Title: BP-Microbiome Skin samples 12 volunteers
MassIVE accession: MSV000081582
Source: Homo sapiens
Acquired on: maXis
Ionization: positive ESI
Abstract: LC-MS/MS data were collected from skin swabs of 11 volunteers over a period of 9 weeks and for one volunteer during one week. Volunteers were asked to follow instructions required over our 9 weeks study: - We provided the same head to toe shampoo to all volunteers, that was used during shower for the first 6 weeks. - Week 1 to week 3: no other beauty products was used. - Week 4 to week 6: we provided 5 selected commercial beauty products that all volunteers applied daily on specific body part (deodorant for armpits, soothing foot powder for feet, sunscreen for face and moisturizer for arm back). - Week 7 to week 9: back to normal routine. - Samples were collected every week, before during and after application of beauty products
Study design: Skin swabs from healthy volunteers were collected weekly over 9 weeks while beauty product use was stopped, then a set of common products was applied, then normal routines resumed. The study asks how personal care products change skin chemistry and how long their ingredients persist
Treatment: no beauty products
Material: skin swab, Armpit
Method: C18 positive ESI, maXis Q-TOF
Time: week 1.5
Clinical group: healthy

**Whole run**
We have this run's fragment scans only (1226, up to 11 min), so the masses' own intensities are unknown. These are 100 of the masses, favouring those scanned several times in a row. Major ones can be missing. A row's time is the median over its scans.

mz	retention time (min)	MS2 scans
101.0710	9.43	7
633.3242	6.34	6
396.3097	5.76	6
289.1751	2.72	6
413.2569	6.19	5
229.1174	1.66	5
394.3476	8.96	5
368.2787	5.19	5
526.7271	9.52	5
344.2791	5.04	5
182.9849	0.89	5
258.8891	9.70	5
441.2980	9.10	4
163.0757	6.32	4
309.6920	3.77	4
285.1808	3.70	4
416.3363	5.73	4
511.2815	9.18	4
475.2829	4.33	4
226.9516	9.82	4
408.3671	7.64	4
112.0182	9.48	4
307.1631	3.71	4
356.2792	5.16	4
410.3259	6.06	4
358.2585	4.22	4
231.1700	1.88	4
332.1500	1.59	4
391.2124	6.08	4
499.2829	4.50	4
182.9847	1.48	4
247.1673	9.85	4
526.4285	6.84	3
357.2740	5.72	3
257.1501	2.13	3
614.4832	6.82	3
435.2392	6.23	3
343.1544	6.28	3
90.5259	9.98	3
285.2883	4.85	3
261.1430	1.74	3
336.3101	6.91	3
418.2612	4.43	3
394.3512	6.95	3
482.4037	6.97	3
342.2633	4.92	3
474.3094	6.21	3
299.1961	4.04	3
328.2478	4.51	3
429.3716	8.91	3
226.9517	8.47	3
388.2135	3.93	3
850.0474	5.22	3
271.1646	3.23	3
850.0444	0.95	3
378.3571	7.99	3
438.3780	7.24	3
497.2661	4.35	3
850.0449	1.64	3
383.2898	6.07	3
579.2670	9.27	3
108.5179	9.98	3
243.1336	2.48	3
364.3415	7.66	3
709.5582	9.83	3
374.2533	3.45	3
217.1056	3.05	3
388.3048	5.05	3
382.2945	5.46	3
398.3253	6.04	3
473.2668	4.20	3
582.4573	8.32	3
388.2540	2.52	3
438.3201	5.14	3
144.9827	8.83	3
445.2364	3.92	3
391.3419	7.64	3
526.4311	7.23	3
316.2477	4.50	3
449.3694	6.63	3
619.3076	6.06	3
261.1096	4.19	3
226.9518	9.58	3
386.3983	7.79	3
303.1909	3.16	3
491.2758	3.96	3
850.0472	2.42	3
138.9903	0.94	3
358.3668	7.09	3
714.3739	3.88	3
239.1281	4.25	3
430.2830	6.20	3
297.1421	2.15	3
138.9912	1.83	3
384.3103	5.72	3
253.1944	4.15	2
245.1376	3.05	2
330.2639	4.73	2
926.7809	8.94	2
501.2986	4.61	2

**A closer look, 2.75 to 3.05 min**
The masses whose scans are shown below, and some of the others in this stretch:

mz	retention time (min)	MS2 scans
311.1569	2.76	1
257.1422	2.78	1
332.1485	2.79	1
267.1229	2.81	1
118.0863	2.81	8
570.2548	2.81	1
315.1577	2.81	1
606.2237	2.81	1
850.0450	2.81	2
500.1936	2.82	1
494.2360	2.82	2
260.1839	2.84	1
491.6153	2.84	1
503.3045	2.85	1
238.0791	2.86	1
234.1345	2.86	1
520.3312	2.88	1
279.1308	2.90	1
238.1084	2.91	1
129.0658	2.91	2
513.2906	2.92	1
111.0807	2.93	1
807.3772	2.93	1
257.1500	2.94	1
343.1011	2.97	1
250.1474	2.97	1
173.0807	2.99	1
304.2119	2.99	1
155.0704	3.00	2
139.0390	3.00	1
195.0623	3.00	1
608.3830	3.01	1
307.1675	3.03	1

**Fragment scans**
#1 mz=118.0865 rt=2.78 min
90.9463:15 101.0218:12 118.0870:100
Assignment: Tentative composition C5H12NO2+. This scan alone may not settle the call.

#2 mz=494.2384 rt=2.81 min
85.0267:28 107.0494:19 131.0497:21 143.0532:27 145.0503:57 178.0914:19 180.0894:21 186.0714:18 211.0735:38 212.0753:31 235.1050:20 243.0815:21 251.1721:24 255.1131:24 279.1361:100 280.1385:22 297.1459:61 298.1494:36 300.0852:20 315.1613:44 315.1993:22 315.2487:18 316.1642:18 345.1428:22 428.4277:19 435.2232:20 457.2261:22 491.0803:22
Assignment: Tentative composition C25H36NO9+. Confidence 0.58.
Annotated peaks:
- 107.0494 C7H7O+
- 131.0497 C9H7O+
- 145.0503 C6H9O4+
- 211.0735 C14H11O2+
- 212.0753 C6H14NO7+
- 243.0815 C18H11O+
- 297.1459 C19H21O3+ (loss of C6H15NO6)
- 298.1494 C11H24NO8+ (loss of C14H12O)

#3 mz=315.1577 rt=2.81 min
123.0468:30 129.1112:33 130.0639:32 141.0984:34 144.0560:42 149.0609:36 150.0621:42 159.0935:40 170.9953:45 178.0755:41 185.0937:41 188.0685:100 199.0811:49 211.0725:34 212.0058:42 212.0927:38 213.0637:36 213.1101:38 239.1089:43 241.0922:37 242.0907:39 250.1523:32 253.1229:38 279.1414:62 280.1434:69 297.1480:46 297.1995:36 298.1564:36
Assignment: Ion formula C19H23O4+; adduct and structure open. This scan alone may not settle the call. Much of the strong signal is not assigned to this ion.

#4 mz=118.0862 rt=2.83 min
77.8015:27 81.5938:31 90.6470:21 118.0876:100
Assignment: Tentative composition C5H12NO2+. This scan alone may not settle the call.

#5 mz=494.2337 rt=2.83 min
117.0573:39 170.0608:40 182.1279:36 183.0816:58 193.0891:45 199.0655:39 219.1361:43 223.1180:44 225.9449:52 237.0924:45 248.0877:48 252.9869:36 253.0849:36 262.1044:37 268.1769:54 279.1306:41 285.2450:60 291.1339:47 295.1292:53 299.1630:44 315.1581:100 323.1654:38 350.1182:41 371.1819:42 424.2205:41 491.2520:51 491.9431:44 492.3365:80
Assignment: Tentative composition C25H36NO9+. This scan alone may not settle the call. Confidence 0.67.
Annotated peaks:
- 170.0608 C11H8NO+
- 183.0816 C13H11O+
- 219.1361 C14H19O2+
- 223.1180 C9H19O6+
- 237.0924 C16H13O2+
- 253.0849 C16H13O3+
- 268.1769 C11H26NO6+
- 299.1630 C19H23O3+ (loss of C6H13NO6)
- 315.1581 C19H23O4+ (loss of C6H13NO5)
- 371.1819 C22H27O5+ (loss of C3H9NO4)

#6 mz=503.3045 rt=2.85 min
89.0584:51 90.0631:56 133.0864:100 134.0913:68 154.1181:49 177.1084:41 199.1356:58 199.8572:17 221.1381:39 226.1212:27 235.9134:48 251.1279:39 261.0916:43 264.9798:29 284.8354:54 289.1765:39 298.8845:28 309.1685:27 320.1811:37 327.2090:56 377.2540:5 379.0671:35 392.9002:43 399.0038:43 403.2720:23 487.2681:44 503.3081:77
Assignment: Ion formula C22H47O12+; adduct and structure open. This scan alone may not settle the call. Much of the strong signal is not assigned to this ion.

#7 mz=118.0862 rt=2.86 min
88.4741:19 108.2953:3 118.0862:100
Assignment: Tentative composition C5H12NO2+. This scan alone may not settle the call.

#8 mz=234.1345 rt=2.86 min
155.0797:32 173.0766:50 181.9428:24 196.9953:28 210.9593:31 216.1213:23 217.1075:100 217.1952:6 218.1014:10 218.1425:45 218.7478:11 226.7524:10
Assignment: Tentative composition C10H20NO5+.

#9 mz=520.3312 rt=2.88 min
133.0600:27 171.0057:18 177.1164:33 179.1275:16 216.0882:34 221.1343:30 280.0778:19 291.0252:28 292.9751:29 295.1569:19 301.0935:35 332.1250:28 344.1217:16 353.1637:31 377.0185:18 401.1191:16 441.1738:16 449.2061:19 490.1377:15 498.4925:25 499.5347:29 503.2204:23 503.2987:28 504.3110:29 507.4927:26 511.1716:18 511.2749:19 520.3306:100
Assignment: Tentative composition C22H50NO12+. This scan alone may not settle the call. Much of the strong signal is not assigned to this ion.

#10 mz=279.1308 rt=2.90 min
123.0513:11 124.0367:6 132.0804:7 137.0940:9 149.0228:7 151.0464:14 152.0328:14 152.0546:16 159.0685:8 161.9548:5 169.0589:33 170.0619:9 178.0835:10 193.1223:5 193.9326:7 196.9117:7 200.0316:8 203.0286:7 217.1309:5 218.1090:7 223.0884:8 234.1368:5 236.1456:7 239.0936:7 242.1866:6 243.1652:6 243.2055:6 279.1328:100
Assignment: C12H20N2NaO4+; most likely C12H20N2O4 as [M+Na]+. No structure assigned. This scan alone may not settle the call. Confidence 0.83.
Annotated peaks:
- 124.0367 C4H7NNaO2+ (loss of C8H13NO2)
- 132.0804 C9H10N+
- 137.0940 C7H14NaO+ (loss of C5H6N2O3)
- 149.0228 C8H5O3+
- 151.0464 C5H8N2NaO2+ (loss of C7H12O2)
- 169.0589 C5H10N2NaO3+ (loss of C7H10O)
- 178.0835 C8H13NNaO2+ (loss of C4H7NO2)
- 193.1223 C12H17O2+ (loss of H3N2NaO2)
- 217.1309 C11H18N2NaO+ (loss of CH2O3)
- 279.1328 C12H20N2NaO4+ precursor

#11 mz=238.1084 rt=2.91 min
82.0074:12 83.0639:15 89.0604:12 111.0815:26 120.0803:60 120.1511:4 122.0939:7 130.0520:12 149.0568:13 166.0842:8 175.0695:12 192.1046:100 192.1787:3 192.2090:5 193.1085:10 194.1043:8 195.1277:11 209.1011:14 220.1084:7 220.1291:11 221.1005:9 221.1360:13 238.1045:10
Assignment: Ion formula C12H16NO4+; adduct and structure open.

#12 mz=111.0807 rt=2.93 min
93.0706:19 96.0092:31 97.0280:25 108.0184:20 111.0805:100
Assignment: Tentative composition C7H11O+. Possibly formed in the source.

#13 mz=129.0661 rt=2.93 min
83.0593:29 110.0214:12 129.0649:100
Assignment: Ion formula C5H9N2O2+; adduct and structure open. This scan alone may not settle the call. Confidence 0.91.
Annotated peaks:
- 83.0593 C4H7N2+ (loss of CH2O2)
- 129.0649 C5H9N2O2+ precursor
Possible structures (probability):
- pyroglutamine, NC1CCC(=O)NC1=O as [M+H]+: 5%
- NC(=O)C1CC(O)C=N1 as [M+H]+ (in silico): 4%
- Glutamine, NC(=O)CCC(N)C(=O)O as [M+H-H2O]+: 3%
- something else: 88%

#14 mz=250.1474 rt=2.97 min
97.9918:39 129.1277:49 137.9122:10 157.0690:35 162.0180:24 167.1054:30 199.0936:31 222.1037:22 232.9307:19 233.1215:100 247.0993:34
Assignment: Losses from the precursor: NH3 to 233.1215. Ranked ion formulas (unconfirmed): C11H24NO3S+, score 0.74. If right, neutral C11H23NO3S, [M+H]+. If C11H24NO3S+: assigned product ions: 233.1215 C11H21O3S+, 167.1054 C10H15O2+, 157.0690 C8H13OS+, 129.1277 C8H17O+.

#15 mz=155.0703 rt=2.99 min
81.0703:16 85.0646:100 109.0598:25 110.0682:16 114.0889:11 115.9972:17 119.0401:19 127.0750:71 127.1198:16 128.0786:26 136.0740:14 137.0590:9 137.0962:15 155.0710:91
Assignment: Ion formula C8H11O3+; adduct and structure open. This scan alone may not settle the call. Confidence 0.98.
Annotated peaks:
- 81.0703 C6H9+ (loss of C2H2O3)
- 85.0646 C5H9O+ (loss of C3H2O2)
- 127.0750 C7H11O2+ (loss of CO)
- 137.0590 C8H9O2+ (loss of H2O)
- 155.0710 C8H11O3+ precursor

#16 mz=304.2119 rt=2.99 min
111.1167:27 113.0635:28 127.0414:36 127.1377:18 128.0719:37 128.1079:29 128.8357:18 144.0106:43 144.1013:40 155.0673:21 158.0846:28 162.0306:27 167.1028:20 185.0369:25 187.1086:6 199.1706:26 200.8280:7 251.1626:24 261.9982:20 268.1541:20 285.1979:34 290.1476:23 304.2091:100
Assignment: Low-mass fragments fit 128.1079 C7H14NO+, 128.0719 C6H10NO2+, 111.1167 C8H15+.

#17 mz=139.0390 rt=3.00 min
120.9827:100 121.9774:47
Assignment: Tentative composition C7H7O3+. This scan alone may not settle the call. Much of the strong signal is not assigned to this ion.

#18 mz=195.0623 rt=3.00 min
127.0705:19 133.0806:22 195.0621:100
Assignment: Ion formula C8H12NaO4+; adduct and structure open. This ion alone may not settle the call.

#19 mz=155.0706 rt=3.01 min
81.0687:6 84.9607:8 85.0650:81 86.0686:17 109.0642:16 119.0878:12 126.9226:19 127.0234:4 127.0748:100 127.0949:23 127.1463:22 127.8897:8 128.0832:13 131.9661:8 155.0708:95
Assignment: Ion formula C8H11O3+; adduct and structure open. This scan alone may not settle the call. Confidence 0.98.
Annotated peaks:
- 81.0687 C6H9+ (loss of C2H2O3)
- 85.0650 C5H9O+ (loss of C3H2O2)
- 109.0642 C7H9O+ (loss of CH2O2)
- 127.0748 C7H11O2+ (loss of CO)
- 155.0708 C8H11O3+ precursor

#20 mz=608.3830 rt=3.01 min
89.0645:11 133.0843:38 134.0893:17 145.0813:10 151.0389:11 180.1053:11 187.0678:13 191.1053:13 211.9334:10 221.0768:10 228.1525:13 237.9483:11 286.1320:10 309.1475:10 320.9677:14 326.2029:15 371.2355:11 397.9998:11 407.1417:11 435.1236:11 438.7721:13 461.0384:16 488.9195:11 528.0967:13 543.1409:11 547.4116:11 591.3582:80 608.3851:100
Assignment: Ion formula C26H58NO14+; adduct and structure open. This scan alone may not settle the call.

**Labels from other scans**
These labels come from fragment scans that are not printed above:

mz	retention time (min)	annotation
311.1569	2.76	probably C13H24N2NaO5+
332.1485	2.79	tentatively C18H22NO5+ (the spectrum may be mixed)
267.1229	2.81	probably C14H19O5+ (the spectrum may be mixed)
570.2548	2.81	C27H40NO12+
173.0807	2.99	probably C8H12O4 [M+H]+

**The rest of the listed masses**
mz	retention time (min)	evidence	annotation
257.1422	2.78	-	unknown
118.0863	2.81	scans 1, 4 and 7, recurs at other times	tentatively C5H12NO2+ (perhaps background, or a peak's tail)
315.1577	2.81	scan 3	probably C19H23O4+ (the spectrum may be mixed)
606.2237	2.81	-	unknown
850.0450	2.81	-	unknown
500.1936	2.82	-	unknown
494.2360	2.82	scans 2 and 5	tentatively C25H36NO9+
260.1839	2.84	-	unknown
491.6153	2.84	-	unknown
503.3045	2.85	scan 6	probably C22H47O12+ (the spectrum may be mixed)
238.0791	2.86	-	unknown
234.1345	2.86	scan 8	tentatively C10H20NO5+
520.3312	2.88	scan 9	tentatively C22H50NO12+ (the spectrum may be mixed)
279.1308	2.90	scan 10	probably C12H20N2O4 [M+Na]+
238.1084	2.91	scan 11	probably C12H16NO4+
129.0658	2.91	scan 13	probably C5H9N2O2+
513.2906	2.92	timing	probably [2M+H]+ of the molecule that gives 279.1308 (C12H20N2O4)
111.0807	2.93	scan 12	tentatively C7H11O+
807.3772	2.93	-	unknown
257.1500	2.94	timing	probably [M+H]+ of the molecule that gives 279.1308 (C12H20N2O4)
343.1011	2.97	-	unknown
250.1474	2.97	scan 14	unknown
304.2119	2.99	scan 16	unknown
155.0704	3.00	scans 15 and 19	probably C8H11O3+
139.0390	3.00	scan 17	tentatively C7H7O3+ (the spectrum may be mixed)
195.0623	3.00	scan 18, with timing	probably [M+Na]+ of the molecule that gives 173.0807 (C8H12O4)
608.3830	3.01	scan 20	probably C26H58NO14+
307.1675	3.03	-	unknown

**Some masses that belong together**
- At 2.90 min, 3 masses probably come from one molecule, C12H20N2O4: 279.1308 [M+Na]+, 257.1500 [M+H]+ and 513.2906 [2M+H]+.
- At 2.99 min, 2 masses probably come from one molecule, C8H12O4: 173.0807 [M+H]+ and 195.0623 [M+Na]+.